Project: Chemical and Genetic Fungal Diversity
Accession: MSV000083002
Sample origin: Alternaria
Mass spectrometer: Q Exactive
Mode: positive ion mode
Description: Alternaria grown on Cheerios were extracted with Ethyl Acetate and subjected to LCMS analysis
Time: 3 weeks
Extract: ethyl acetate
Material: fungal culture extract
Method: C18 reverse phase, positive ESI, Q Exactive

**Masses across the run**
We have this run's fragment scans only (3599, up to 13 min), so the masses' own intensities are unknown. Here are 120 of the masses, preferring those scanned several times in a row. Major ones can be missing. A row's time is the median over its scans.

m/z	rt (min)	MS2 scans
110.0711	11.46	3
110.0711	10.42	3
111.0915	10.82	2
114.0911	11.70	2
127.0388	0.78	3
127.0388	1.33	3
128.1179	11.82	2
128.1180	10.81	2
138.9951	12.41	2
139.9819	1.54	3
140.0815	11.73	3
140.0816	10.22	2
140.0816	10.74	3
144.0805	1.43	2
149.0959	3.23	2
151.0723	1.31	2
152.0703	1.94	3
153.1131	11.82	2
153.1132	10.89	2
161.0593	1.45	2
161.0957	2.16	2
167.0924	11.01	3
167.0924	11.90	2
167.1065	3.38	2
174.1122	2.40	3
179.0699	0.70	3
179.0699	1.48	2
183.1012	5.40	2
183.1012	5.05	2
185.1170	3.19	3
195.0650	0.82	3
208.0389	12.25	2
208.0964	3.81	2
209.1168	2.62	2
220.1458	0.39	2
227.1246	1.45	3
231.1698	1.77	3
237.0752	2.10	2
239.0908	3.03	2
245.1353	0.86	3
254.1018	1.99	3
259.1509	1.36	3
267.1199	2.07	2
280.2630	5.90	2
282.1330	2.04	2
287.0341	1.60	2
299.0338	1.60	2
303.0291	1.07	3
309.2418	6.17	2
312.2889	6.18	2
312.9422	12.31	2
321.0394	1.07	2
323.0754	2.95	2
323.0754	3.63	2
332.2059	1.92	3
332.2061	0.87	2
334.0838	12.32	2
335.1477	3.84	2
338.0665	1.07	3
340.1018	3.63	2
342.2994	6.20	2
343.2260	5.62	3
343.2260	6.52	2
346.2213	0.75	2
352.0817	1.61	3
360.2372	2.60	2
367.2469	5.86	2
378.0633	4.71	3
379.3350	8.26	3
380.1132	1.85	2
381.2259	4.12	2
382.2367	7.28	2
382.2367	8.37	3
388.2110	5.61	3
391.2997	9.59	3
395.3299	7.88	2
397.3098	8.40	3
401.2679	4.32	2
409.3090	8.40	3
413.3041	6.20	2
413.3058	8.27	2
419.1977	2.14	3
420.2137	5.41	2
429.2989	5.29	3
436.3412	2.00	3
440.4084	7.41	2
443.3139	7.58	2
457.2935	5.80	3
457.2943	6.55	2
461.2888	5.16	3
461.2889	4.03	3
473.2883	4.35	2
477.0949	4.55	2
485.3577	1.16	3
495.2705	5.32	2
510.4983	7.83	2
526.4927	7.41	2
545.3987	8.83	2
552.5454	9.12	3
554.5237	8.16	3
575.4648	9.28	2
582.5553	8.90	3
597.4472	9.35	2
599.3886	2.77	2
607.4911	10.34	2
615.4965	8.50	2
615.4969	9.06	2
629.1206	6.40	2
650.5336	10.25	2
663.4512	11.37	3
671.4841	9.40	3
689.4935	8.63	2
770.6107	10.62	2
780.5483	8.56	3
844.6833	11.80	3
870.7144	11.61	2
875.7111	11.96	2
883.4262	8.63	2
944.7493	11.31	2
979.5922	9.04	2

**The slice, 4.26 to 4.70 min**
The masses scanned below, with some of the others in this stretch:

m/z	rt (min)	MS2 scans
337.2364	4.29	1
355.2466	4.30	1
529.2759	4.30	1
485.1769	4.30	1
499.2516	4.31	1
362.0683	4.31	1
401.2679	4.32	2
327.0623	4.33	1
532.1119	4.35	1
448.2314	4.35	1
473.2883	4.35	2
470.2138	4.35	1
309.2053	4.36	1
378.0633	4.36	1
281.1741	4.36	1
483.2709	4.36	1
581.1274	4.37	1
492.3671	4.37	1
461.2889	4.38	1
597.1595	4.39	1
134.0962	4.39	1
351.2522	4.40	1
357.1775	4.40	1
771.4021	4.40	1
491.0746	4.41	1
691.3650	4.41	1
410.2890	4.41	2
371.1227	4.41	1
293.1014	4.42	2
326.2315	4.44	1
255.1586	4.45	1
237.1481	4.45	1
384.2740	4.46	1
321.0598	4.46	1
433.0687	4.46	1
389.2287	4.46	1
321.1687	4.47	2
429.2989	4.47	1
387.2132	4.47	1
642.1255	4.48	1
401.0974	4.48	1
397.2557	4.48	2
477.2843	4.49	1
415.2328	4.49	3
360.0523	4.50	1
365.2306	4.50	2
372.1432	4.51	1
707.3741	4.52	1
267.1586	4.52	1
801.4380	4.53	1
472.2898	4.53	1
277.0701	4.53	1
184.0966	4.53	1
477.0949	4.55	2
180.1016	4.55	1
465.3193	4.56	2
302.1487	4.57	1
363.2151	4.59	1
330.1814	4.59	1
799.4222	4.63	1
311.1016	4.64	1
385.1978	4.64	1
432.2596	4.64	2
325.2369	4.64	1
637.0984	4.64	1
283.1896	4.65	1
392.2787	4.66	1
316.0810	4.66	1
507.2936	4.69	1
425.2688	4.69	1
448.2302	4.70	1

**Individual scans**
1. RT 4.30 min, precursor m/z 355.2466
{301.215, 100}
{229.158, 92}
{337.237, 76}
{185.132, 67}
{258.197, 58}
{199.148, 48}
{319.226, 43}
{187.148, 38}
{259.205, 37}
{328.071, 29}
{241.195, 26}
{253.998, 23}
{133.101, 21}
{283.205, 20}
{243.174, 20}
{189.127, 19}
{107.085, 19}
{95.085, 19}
C20H35O5+; most likely C20H34O5 as [M+H]+. No structure assigned. Confidence 0.95. Likely class: Prenol lipids.
Annotated peaks: m/z 95.085 C7H11+; m/z 107.085 C8H11+; m/z 133.101 C10H13+; m/z 185.132 C14H17+; m/z 187.148 C14H19+; m/z 189.127 C13H17O+; m/z 241.195 C18H25+; m/z 243.174 C17H23O+; m/z 258.197 C18H26O+•; m/z 259.205 C18H27O+; m/z 283.205 C20H27O+; m/z 301.215 C20H29O2+ (3 H2O lost); m/z 319.226 C20H31O3+ (2 H2O lost); m/z 337.237 C20H33O4+ (H2O lost)

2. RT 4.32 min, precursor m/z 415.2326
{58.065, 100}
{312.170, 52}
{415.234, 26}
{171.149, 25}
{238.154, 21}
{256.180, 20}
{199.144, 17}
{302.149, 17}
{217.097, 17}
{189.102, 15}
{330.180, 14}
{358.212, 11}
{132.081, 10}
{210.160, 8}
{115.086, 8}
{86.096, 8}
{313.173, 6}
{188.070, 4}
[M+H]+, C22H30N4O4, c1cccc(C=C2C(=O)NCC(=O)N(C)C(C)C(=O)NC(CC(C)C)C(=O)N2C)c1, Tentoxin [level 2] No standard was run, so an isomer is possible. Class: Organic acids and derivatives / Carboxylic acids and derivatives.
Annotated peaks: m/z 58.065 C3H8N+; m/z 86.096 C5H12N+; m/z 115.086 C5H11N2O+; m/z 132.081 C9H10N+; m/z 171.149 C9H19N2O+; m/z 188.070 C11H10NO2+; m/z 189.102 C11H13N2O+; m/z 199.144 C10H19N2O2+; m/z 210.160 C11H20N3O+; m/z 217.097 C12H13N2O2+; m/z 238.154 C12H20N3O2+; m/z 256.180 C16H22N3+; m/z 302.149 C16H20N3O3+; m/z 312.170 C18H22N3O2+; m/z 330.180 C18H24N3O3+ (C4H7NO lost); m/z 358.212 C20H28N3O3+ (C2H3NO lost); m/z 415.234 C22H31N4O4+ precursor

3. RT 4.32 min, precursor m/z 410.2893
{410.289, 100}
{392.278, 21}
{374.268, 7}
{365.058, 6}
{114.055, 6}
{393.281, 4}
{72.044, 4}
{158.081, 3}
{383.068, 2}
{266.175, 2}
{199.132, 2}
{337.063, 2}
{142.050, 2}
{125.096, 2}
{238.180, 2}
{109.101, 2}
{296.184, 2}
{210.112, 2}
C23H40NO5+; most likely C23H39NO5 as [M+H]+. No structure assigned. Confidence 0.79.
Annotated peaks: m/z 72.044 C3H6NO+; m/z 109.101 C8H13+; m/z 114.055 C5H8NO2+; m/z 125.096 C8H13O+; m/z 142.050 C6H8NO3+; m/z 158.081 C7H12NO3+; m/z 199.132 C11H19O3+; m/z 210.112 C11H16NO3+; m/z 238.180 C14H24NO2+; m/z 266.175 C15H24NO3+; m/z 296.184 C16H26NO4+; m/z 374.268 C23H36NO3+ (2 H2O lost); m/z 392.278 C23H38NO4+ (H2O lost); m/z 410.289 C23H40NO5+ precursor

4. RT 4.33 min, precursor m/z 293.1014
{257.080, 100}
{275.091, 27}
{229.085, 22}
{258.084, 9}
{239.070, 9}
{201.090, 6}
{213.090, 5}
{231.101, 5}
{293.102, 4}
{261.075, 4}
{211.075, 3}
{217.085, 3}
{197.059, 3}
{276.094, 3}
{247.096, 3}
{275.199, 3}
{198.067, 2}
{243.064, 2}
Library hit: Altenuene; C15H16O6; [M+H]+; COc1cc(O)c2c(c1)C1=CC(O)C(O)CC1(C)OC2=O. Compound class: Organoheterocyclic compounds / Benzopyrans.
Annotated peaks: m/z 197.059 C13H9O2+; m/z 201.090 C13H13O2+ (C2H4O4 lost); m/z 211.075 C14H11O2+; m/z 213.090 C14H13O2+ (CH4O4 lost); m/z 229.085 C14H13O3+ (CH2O2 + H2O lost); m/z 231.101 C14H15O3+ (CH2O3 lost); m/z 239.070 C15H11O3+ (3 H2O lost); m/z 247.096 C14H15O4+ (CH2O2 lost); m/z 257.080 C15H13O4+ (2 H2O lost); m/z 275.091 C15H15O5+ (H2O lost); m/z 293.102 C15H17O6+ precursor

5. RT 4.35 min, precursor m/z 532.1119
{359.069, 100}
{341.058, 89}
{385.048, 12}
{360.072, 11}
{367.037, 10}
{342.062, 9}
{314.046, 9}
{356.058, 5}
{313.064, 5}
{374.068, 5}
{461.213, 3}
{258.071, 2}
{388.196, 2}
No confident formula. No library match.

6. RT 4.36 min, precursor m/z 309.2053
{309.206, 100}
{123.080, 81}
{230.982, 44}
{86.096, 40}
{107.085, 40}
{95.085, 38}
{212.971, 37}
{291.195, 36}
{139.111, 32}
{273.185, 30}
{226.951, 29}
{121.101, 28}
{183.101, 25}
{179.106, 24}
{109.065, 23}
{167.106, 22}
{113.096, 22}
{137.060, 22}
Losses from the precursor: H2O to 291.195, 2 H2O to 273.185. Fragments with one fitting formula: 139.111 C9H15O+, 137.060 C8H9O2+, 123.080 C8H11O+, 113.096 C7H13O+, 109.065 C7H9O+, 107.085 C8H11+, 95.085 C7H11+, 86.096 C5H12N+. Commonly read as 86.096 (leucine or isoleucine immonium), though other structures fit. No confident formula. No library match.

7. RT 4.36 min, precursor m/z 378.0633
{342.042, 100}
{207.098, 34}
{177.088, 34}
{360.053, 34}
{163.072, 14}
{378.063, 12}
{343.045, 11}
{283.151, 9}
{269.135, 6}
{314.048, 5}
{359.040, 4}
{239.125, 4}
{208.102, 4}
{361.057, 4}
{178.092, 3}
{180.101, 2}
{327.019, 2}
Best ion formula, uncertain: C17H16NO7S+. Another ion of the same compound would help confirm this. Confidence 0.57.
Annotated peaks: m/z 314.048 C16H12NO4S+ (CH2O2 + H2O lost); m/z 342.042 C17H12NO5S+ (2 H2O lost); m/z 360.053 C17H14NO6S+ (H2O lost); m/z 378.063 C17H16NO7S+ precursor

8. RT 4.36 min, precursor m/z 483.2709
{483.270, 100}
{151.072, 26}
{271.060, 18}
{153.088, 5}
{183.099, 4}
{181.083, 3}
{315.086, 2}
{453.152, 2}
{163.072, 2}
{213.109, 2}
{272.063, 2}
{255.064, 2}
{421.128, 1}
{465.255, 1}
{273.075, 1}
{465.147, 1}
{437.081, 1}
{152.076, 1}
Ion formula C27H40NaO6+; adduct and structure open. Another ion of the same compound would help confirm this. Confidence 0.97.
Annotated peaks: m/z 151.072 C7H12NaO2+; m/z 153.088 C7H14NaO2+; m/z 163.072 C8H12NaO2+; m/z 181.083 C8H14NaO3+; m/z 183.099 C8H16NaO3+; m/z 213.109 C9H18NaO4+; m/z 255.064 C15H11O4+; m/z 483.270 C27H40NaO6+ precursor

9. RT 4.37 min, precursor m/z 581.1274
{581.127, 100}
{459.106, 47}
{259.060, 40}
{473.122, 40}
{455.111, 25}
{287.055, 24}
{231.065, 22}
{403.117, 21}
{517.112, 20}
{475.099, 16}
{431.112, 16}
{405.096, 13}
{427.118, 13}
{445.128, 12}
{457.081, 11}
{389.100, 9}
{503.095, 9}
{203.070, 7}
C29H25O13+; most likely C29H24O13 as [M+H]+. No structure assigned. Confidence 0.91.
Annotated peaks: m/z 203.070 C12H11O3+; m/z 231.065 C13H11O4+; m/z 259.060 C14H11O5+; m/z 287.055 C15H11O6+; m/z 389.100 C23H17O6+; m/z 403.117 C24H19O6+; m/z 405.096 C23H17O7+; m/z 427.118 C26H19O6+; m/z 431.112 C25H19O7+; m/z 445.128 C26H21O7+; m/z 455.111 C27H19O7+; m/z 459.106 C26H19O8+; m/z 473.122 C27H21O8+; m/z 517.112 C28H21O10+ (CH2O2 + H2O lost); m/z 581.127 C29H25O13+ precursor

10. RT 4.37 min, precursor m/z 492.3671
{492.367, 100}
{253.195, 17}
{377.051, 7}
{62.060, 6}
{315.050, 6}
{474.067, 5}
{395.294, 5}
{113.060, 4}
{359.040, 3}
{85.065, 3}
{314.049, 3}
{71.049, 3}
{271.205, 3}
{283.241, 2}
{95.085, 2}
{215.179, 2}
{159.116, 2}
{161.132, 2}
Ion formula C29H50NO5+; adduct and structure open. Confidence 0.95.
Annotated peaks: m/z 62.060 C2H8NO+; m/z 71.049 C4H7O+; m/z 85.065 C5H9O+; m/z 95.085 C7H11+; m/z 113.060 C6H9O2+; m/z 159.116 C12H15+; m/z 161.132 C12H17+; m/z 215.179 C16H23+; m/z 253.195 C19H25+; m/z 271.205 C19H27O+; m/z 283.241 C21H31+; m/z 395.294 C27H39O2+; m/z 492.367 C29H50NO5+ precursor

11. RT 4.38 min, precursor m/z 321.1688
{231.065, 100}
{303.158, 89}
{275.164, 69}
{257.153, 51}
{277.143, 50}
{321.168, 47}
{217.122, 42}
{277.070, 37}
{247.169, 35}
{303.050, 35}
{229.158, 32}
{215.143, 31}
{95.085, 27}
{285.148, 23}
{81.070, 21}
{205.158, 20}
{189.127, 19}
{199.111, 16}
C18H25O5+; most likely C18H24O5 as [M+H]+. No structure assigned. Confidence 0.92.
Annotated peaks: m/z 81.070 C6H9+; m/z 95.085 C7H11+; m/z 189.127 C13H17O+; m/z 199.111 C14H15O+; m/z 205.158 C14H21O+; m/z 215.143 C15H19O+; m/z 217.122 C14H17O2+; m/z 229.158 C16H21O+ (C2H4O4 lost); m/z 247.169 C16H23O2+ (C2H2O3 lost); m/z 257.153 C17H21O2+ (CH2O2 + H2O lost); m/z 275.164 C17H23O3+ (CH2O2 lost); m/z 277.143 C16H21O4+ (C2H4O lost); m/z 285.148 C18H21O3+ (2 H2O lost); m/z 303.158 C18H23O4+ (H2O lost); m/z 321.168 C18H25O5+ precursor

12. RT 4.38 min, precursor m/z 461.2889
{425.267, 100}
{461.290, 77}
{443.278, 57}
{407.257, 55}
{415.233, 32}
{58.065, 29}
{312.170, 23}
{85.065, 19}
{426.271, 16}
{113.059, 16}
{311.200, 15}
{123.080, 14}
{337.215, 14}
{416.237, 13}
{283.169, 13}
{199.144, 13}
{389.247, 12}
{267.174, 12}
C27H41O6+; most likely C27H40O6 as [M+H]+. No structure assigned. Confidence 0.81.
Annotated peaks: m/z 85.065 C5H9O+; m/z 113.059 C6H9O2+; m/z 123.080 C8H11O+; m/z 267.174 C19H23O+; m/z 283.169 C19H23O2+; m/z 311.200 C21H27O2+; m/z 389.247 C27H33O2+; m/z 407.257 C27H35O3+ (3 H2O lost); m/z 425.267 C27H37O4+ (2 H2O lost); m/z 443.278 C27H39O5+ (H2O lost); m/z 461.290 C27H41O6+ precursor

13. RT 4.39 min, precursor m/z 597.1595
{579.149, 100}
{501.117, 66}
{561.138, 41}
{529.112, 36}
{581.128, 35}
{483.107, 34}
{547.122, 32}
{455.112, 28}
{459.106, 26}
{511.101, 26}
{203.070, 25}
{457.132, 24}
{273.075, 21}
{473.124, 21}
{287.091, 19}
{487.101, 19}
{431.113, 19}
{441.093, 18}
C30H29O13+; most likely C30H28O13 as [M+H]+. No structure assigned. Confidence 0.96.
Annotated peaks: m/z 203.070 C12H11O3+; m/z 273.075 C15H13O5+; m/z 287.091 C16H15O5+; m/z 455.112 C27H19O7+; m/z 459.106 C26H19O8+; m/z 483.107 C28H19O8+; m/z 487.101 C27H19O9+; m/z 501.117 C28H21O9+; m/z 511.101 C29H19O9+; m/z 529.112 C29H21O10+; m/z 547.122 C29H23O11+; m/z 561.138 C30H25O11+ (2 H2O lost); m/z 579.149 C30H27O12+ (H2O lost); m/z 581.128 C29H25O13+ (CH4 lost)

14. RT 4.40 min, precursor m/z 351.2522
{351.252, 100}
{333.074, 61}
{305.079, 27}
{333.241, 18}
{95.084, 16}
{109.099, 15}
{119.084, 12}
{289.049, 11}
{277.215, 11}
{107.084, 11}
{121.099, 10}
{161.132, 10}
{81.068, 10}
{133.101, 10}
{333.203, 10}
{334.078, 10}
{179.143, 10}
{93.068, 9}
Ion formula C21H35O4+; adduct and structure open.

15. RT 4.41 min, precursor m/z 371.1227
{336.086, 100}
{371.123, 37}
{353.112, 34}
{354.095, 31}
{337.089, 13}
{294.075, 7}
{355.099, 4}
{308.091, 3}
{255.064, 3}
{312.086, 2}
Ion formula C19H19N2O6+; adduct and structure open. Confidence 0.97.
Annotated peaks: m/z 294.075 C17H12NO4+ (C2H7NO2 lost); m/z 336.086 C19H14NO5+ (H2O + NH3 lost); m/z 353.112 C19H17N2O5+ (H2O lost); m/z 371.123 C19H19N2O6+ precursor

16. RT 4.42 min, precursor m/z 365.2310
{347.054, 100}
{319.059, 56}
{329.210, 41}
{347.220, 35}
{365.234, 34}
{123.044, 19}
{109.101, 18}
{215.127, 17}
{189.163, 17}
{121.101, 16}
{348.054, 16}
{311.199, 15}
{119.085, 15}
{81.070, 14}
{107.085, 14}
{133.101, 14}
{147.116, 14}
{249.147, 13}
C21H33O5+; most likely C21H32O5 as [M+H]+. No structure assigned. Confidence 0.90.
Annotated peaks: m/z 81.070 C6H9+; m/z 107.085 C8H11+; m/z 109.101 C8H13+; m/z 119.085 C9H11+; m/z 123.044 C7H7O2+; m/z 133.101 C10H13+; m/z 147.116 C11H15+; m/z 189.163 C14H21+; m/z 215.127 C11H19O4+; m/z 249.147 C15H21O3+; m/z 311.199 C21H27O2+ (3 H2O lost); m/z 329.210 C21H29O3+ (2 H2O lost); m/z 347.220 C21H31O4+ (H2O lost); m/z 365.234 C21H33O5+ precursor

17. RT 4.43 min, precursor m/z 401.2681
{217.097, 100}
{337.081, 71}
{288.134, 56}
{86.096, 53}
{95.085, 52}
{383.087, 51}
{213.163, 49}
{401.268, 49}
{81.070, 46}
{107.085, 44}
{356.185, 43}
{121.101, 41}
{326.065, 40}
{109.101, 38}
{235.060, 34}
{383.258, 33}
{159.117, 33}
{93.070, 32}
Losses from the precursor: H2O to 383.258. Fragments with one fitting formula: 159.117 C12H15+, 109.101 C8H13+, 107.085 C8H11+, 95.085 C7H11+, 93.070 C7H9+, 86.096 C5H12N+, 81.070 C6H9+. Commonly read as 86.096 (leucine or isoleucine immonium), though other structures fit. No confident formula. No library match.

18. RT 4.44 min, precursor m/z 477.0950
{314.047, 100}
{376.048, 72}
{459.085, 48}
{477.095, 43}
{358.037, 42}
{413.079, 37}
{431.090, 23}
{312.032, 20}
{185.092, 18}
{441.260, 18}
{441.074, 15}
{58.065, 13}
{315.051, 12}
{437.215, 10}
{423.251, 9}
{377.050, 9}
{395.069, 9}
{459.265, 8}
Best ion formula, uncertain: C21H21N2O9S+. Confidence 0.77.
Annotated peaks: m/z 58.065 C3H8N+; m/z 185.092 C8H13N2O3+; m/z 312.032 C16H10NO4S+; m/z 314.047 C16H12NO4S+; m/z 358.037 C17H12NO6S+; m/z 376.048 C17H14NO7S+; m/z 395.069 C20H15N2O5S+; m/z 413.079 C20H17N2O6S+ (CH2O2 + H2O lost); m/z 431.090 C20H19N2O7S+ (CH2O2 lost); m/z 441.074 C21H17N2O7S+ (2 H2O lost); m/z 459.085 C21H19N2O8S+ (H2O lost); m/z 477.095 C21H21N2O9S+ precursor

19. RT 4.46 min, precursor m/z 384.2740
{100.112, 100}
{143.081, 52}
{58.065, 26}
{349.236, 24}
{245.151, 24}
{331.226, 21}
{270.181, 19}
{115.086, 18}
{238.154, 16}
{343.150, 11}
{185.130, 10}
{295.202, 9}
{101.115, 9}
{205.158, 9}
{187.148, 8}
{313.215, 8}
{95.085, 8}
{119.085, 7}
Best ion formula, uncertain: C21H38NO5+. Confidence 0.84.
Annotated peaks: m/z 58.065 C3H8N+; m/z 95.085 C7H11+; m/z 100.112 C6H14N+; m/z 119.085 C9H11+; m/z 187.148 C14H19+; m/z 205.158 C14H21O+; m/z 313.215 C21H29O2+; m/z 331.226 C21H31O3+ (2 H2O + NH3 lost); m/z 349.236 C21H33O4+ (H2O + NH3 lost)
Candidates for C21H34O5 [M+NH4]+, with the chance of each: CC12CCC(O)CC1CCC1C2C(O)CC2(C)C1CCC2(O)C(=O)CO, p=25%; Cortolone, CC12CCC(O)CC1CCC1C2C(=O)CC2(C)C1CCC2(O)C(O)CO, p=4%; not listed, p=71%

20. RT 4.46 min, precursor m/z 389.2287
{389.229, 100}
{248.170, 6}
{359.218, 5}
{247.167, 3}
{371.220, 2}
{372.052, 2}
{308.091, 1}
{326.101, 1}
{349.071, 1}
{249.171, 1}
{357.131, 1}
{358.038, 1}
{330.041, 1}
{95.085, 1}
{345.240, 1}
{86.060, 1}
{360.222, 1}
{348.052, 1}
C21H34NaO5+; most likely C21H34O5 as [M+Na]+. No structure assigned.

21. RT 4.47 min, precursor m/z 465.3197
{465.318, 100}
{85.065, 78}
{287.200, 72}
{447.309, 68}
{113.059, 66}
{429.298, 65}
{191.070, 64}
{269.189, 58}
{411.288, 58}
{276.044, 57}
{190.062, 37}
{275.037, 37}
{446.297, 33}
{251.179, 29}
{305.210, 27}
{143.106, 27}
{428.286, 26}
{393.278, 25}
Ion formula C27H45O6+; adduct and structure open. Confidence 0.99.
Annotated peaks: m/z 85.065 C5H9O+; m/z 113.059 C6H9O2+; m/z 143.106 C8H15O2+; m/z 190.062 C11H10O3+•; m/z 191.070 C11H11O3+; m/z 251.179 C19H23+; m/z 287.200 C19H27O2+; m/z 305.210 C19H29O3+; m/z 393.278 C27H37O2+; m/z 411.288 C27H39O3+ (3 H2O lost); m/z 429.298 C27H41O4+ (2 H2O lost); m/z 447.309 C27H43O5+ (H2O lost); m/z 465.318 C27H45O6+ precursor

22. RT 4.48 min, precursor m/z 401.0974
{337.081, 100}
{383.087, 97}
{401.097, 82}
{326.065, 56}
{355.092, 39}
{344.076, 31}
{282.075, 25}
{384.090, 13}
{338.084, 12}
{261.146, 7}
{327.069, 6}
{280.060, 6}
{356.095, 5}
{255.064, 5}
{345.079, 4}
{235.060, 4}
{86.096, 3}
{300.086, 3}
C19H17N2O8+; most likely C19H16N2O8 as [M+H]+. No structure assigned. Confidence 0.74.
Annotated peaks: m/z 255.064 C15H11O4+; m/z 280.060 C16H10NO4+; m/z 282.075 C16H12NO4+; m/z 326.065 C17H12NO6+ (C2H5NO2 lost); m/z 337.081 C18H13N2O5+ (CH2O2 + H2O lost); m/z 344.076 C17H14NO7+ (C2H3NO lost); m/z 355.092 C18H15N2O6+ (CH2O2 lost); m/z 383.087 C19H15N2O7+ (H2O lost); m/z 401.097 C19H17N2O8+ precursor

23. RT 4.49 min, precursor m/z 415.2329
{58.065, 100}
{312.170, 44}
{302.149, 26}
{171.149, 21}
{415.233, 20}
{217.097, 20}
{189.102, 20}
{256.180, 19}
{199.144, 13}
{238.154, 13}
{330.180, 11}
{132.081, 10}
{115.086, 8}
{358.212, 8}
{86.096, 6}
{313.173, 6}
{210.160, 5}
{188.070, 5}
Putatively Tentoxin (C22H30N4O4, [M+H]+): C(C)(C)CC1NC(=O)C(C)N(C)C(=O)CNC(=O)C(=Cc2ccccc2)N(C)C1=O No standard was run, so an isomer is possible. (Organic acids and derivatives > Carboxylic acids and derivatives).
Annotated peaks: m/z 58.065 C3H8N+; m/z 86.096 C5H12N+; m/z 115.086 C5H11N2O+; m/z 132.081 C9H10N+; m/z 171.149 C9H19N2O+; m/z 188.070 C11H10NO2+; m/z 189.102 C11H13N2O+; m/z 199.144 C10H19N2O2+; m/z 210.160 C11H20N3O+; m/z 217.097 C12H13N2O2+; m/z 238.154 C12H20N3O2+; m/z 256.180 C16H22N3+; m/z 302.149 C16H20N3O3+; m/z 312.170 C18H22N3O2+; m/z 330.180 C18H24N3O3+ (C4H7NO lost); m/z 358.212 C20H28N3O3+ (C2H3NO lost); m/z 415.233 C22H31N4O4+ precursor

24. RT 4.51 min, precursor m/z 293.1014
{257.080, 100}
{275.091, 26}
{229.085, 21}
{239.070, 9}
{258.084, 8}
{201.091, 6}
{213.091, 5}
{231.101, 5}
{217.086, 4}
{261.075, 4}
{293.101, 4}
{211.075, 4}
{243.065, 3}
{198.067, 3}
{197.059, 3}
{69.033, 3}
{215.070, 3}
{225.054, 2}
Altenuene, C15H16O6, [M+H]+, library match (level 2). SMILES COc1cc(O)c2c(c1)C1=CC(O)C(O)CC1(C)OC2=O Regioisomers cannot be ruled out by MS2. Compound class: Organoheterocyclic compounds > Benzopyrans.
Annotated peaks: m/z 197.059 C13H9O2+; m/z 201.091 C13H13O2+ (C2H4O4 lost); m/z 211.075 C14H11O2+; m/z 213.091 C14H13O2+ (CH4O4 lost); m/z 215.070 C13H11O3+ (C2H6O3 lost); m/z 225.054 C14H9O3+; m/z 229.085 C14H13O3+ (CH2O2 + H2O lost); m/z 231.101 C14H15O3+ (CH2O3 lost); m/z 239.070 C15H11O3+ (3 H2O lost); m/z 257.080 C15H13O4+ (2 H2O lost); m/z 275.091 C15H15O5+ (H2O lost); m/z 293.101 C15H17O6+ precursor

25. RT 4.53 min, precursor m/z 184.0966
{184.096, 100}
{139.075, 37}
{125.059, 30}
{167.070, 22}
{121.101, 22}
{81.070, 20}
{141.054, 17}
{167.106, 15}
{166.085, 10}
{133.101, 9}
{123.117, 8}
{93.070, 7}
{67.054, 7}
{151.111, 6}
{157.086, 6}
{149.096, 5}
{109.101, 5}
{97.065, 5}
C9H14NO3+; most likely C9H13NO3 as [M+H]+. No structure assigned. Confidence 0.92.
Annotated peaks: m/z 67.054 C5H7+; m/z 81.070 C6H9+; m/z 93.070 C7H9+ (C2H5NO3 lost); m/z 97.065 C6H9O+ (C3H5NO2 lost); m/z 109.101 C8H13+ (CHNO3 lost); m/z 125.059 C7H9O2+ (C2H5NO lost); m/z 139.075 C8H11O2+ (CH3NO lost); m/z 141.054 C7H9O3+ (C2H5N lost); m/z 157.086 C8H13O3+ (HCN lost); m/z 166.085 C9H12NO2+ (H2O lost); m/z 167.070 C9H11O3+ (NH3 lost); m/z 184.096 C9H14NO3+ precursor
Candidates for C9H13NO3 [M+H]+, with the chance of each: 3-Aipta, CC(=O)C1=C(O)C(C(C)C)NC1=O, p=20%; not listed, p=80%

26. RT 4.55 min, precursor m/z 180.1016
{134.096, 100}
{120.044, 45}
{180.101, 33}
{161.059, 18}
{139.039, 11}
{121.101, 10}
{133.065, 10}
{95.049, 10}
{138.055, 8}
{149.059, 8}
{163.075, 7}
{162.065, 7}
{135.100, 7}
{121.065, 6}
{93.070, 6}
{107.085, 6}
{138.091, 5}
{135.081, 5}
Ion formula C10H14NO2+; adduct and structure open. Confidence 1.00.
Annotated peaks: m/z 93.070 C7H9+ (C3H5NO2 lost); m/z 95.049 C6H7O+ (C4H7NO lost); m/z 107.085 C8H11+ (C2H3NO2 lost); m/z 120.044 C7H6NO+ (C3H8O lost); m/z 121.065 C8H9O+ (C2H5NO lost); m/z 133.065 C9H9O+ (CH5NO lost); m/z 134.096 C9H12N+ (CH2O2 lost); m/z 135.081 C9H11O+ (CH3NO lost); m/z 138.055 C7H8NO2+ (C3H6 lost); m/z 138.091 C8H12NO+ (C2H2O lost); m/z 149.059 C9H9O2+ (CH5N lost); m/z 163.075 C10H11O2+ (NH3 lost); m/z 180.101 C10H14NO2+ precursor

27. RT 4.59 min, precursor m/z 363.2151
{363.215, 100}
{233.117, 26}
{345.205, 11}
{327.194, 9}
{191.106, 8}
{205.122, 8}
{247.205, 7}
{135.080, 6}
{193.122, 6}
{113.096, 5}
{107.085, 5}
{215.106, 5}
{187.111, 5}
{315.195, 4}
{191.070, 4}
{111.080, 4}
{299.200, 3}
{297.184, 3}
Best ion formula, uncertain: C21H31O5+. Confidence 0.77.
Annotated peaks: m/z 107.085 C8H11+; m/z 111.080 C7H11O+; m/z 113.096 C7H13O+; m/z 135.080 C9H11O+; m/z 187.111 C13H15O+; m/z 191.070 C11H11O3+; m/z 191.106 C12H15O2+; m/z 193.122 C12H17O2+; m/z 205.122 C13H17O2+; m/z 215.106 C14H15O2+; m/z 233.117 C14H17O3+; m/z 247.205 C17H27O+; m/z 297.184 C20H25O2+; m/z 299.200 C20H27O2+ (CH2O2 + H2O lost); m/z 315.195 C20H27O3+ (CH4O2 lost); m/z 327.194 C21H27O3+ (2 H2O lost); m/z 345.205 C21H29O4+ (H2O lost); m/z 363.215 C21H31O5+ precursor

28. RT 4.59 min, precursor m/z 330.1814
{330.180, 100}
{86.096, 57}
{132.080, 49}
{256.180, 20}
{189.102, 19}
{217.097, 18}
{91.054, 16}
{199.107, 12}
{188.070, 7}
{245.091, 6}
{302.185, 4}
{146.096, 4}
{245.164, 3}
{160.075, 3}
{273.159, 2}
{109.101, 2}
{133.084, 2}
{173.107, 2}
C18H24N3O3+; most likely C18H23N3O3 as [M+H]+. No structure assigned. Confidence 0.83.
Annotated peaks: m/z 86.096 C5H12N+; m/z 91.054 C7H7+; m/z 109.101 C8H13+; m/z 132.080 C9H10N+; m/z 146.096 C10H12N+; m/z 160.075 C10H10NO+; m/z 188.070 C11H10NO2+; m/z 189.102 C11H13N2O+; m/z 199.107 C9H15N2O3+; m/z 217.097 C12H13N2O2+; m/z 245.091 C13H13N2O3+ (C5H11N lost); m/z 245.164 C15H21N2O+ (C3H3NO2 lost); m/z 256.180 C16H22N3+ (C2H2O3 lost); m/z 273.159 C16H21N2O2+ (C2H3NO lost); m/z 302.185 C17H24N3O2+ (CO lost); m/z 330.180 C18H24N3O3+ precursor

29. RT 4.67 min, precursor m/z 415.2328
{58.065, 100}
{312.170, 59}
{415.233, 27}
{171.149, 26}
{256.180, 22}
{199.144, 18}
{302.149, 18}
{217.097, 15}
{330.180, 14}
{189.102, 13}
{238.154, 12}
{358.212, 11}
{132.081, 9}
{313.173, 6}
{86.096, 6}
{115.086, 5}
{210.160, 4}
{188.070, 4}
Tentoxin, C22H30N4O4, [M+H]+, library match (level 2). SMILES CC(C)CC1NC(=O)C(C)N(C)C(=O)CNC(=O)C(=Cc2ccccc2)N(C)C1=O Isomers are not excluded. Compound class: Organic acids and derivatives > Carboxylic acids and derivatives.
Annotated peaks: m/z 58.065 C3H8N+; m/z 86.096 C5H12N+; m/z 115.086 C5H11N2O+; m/z 132.081 C9H10N+; m/z 171.149 C9H19N2O+; m/z 188.070 C11H10NO2+; m/z 189.102 C11H13N2O+; m/z 199.144 C10H19N2O2+; m/z 210.160 C11H20N3O+; m/z 217.097 C12H13N2O2+; m/z 238.154 C12H20N3O2+; m/z 256.180 C16H22N3+; m/z 302.149 C16H20N3O3+; m/z 312.170 C18H22N3O2+; m/z 330.180 C18H24N3O3+ (C4H7NO lost); m/z 358.212 C20H28N3O3+ (C2H3NO lost); m/z 415.233 C22H31N4O4+ precursor

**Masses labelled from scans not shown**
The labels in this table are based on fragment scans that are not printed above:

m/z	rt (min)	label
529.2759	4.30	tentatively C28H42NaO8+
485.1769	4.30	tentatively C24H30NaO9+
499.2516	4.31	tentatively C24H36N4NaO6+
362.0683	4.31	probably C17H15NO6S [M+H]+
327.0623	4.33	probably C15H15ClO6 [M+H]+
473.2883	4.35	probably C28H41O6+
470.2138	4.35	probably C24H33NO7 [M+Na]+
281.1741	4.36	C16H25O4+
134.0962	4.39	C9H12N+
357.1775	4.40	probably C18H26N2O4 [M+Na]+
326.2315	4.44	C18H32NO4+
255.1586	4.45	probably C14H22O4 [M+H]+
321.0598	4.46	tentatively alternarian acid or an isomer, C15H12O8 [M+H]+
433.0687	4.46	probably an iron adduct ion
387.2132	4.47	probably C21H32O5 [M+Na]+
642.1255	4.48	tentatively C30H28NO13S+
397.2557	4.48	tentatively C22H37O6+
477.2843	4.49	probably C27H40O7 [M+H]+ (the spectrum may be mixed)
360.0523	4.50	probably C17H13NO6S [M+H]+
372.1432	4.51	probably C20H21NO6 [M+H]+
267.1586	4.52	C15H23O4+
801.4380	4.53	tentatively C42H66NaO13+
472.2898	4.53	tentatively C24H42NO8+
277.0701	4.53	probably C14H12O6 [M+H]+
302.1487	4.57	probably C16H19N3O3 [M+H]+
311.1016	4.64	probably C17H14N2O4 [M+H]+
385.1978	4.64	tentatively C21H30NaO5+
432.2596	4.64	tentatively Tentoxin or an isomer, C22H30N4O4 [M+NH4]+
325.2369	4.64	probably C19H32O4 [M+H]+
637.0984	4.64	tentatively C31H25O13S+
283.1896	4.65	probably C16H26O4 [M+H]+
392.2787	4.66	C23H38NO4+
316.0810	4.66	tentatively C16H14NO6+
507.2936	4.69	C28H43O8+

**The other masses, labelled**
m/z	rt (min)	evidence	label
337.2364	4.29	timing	probably [M+H-H2O]+ of the molecule that gives 355.2466 (C20H34O5)
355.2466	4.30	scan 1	probably C20H34O5 [M+H]+
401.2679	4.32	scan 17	unknown
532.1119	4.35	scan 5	unknown
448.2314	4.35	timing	probably [M+H]+ of the molecule that gives 470.2138 (C24H33NO7)
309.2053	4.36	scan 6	unknown
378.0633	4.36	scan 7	tentatively C17H16NO7S+
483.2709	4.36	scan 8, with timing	probably [M+Na]+ of the molecule that gives 461.2889 (C27H40O6)
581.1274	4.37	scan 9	probably C29H24O13 [M+H]+
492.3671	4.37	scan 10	C29H50NO5+
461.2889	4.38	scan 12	probably C27H40O6 [M+H]+
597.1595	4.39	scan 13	probably C30H28O13 [M+H]+
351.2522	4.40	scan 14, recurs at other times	probably C21H35O4+ (perhaps background, or a peak's tail)
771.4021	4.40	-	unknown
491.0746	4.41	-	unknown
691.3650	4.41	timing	probably [2M+Na]+ of the molecule that gives 357.1775 (C18H26N2O4)
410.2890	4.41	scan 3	probably C23H39NO5 [M+H]+
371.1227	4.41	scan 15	C19H19N2O6+
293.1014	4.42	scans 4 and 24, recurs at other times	putatively Altenuene, C15H16O6 [M+H]+ (perhaps background, or a peak's tail)
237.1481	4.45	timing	probably [M+H-H2O]+ of the molecule that gives 255.1586 (C14H22O4)
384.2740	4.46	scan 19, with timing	probably [M+NH4]+ of the molecule that gives 389.2287 (C21H34O5)
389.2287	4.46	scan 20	probably C21H34O5 [M+Na]+
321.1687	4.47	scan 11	probably C18H24O5 [M+H]+
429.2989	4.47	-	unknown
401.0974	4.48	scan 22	probably C19H16N2O8 [M+H]+
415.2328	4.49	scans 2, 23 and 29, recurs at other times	putatively Tentoxin or an isomer, C22H30N4O4 [M+H]+ (perhaps background, or a peak's tail)
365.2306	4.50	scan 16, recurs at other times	probably C21H32O5 [M+H]+ (perhaps background, or a peak's tail)
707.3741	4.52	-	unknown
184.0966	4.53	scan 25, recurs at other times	probably C9H13NO3 [M+H]+ (perhaps background, or a peak's tail)
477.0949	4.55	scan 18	tentatively C21H21N2O9S+
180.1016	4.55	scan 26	C10H14NO2+
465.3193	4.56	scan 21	C27H45O6+
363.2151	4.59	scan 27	tentatively C21H31O5+
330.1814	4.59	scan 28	probably C18H23N3O3 [M+H]+
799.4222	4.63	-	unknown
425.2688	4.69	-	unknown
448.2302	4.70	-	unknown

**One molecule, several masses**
- At 4.30 min, 2 masses probably come from one molecule, C20H34O5: 355.2466 [M+H]+ and 337.2364 [M+H-H2O]+.
- At 4.35 min, 2 masses probably come from one molecule, C24H33NO7: 470.2138 [M+Na]+ and 448.2314 [M+H]+.
- At 4.38 min, 2 masses probably come from one molecule, C27H40O6: 461.2889 [M+H]+ and 483.2709 [M+Na]+.
- At 4.40 min, 2 masses probably come from one molecule, C18H26N2O4: 357.1775 [M+Na]+ and 691.3650 [2M+Na]+.
- At 4.45 min, 2 masses probably come from one molecule, C14H22O4: 255.1586 [M+H]+ and 237.1481 [M+H-H2O]+.
- At 4.46 min, 2 masses probably come from one molecule, C21H34O5: 389.2287 [M+Na]+ and 384.2740 [M+NH4]+.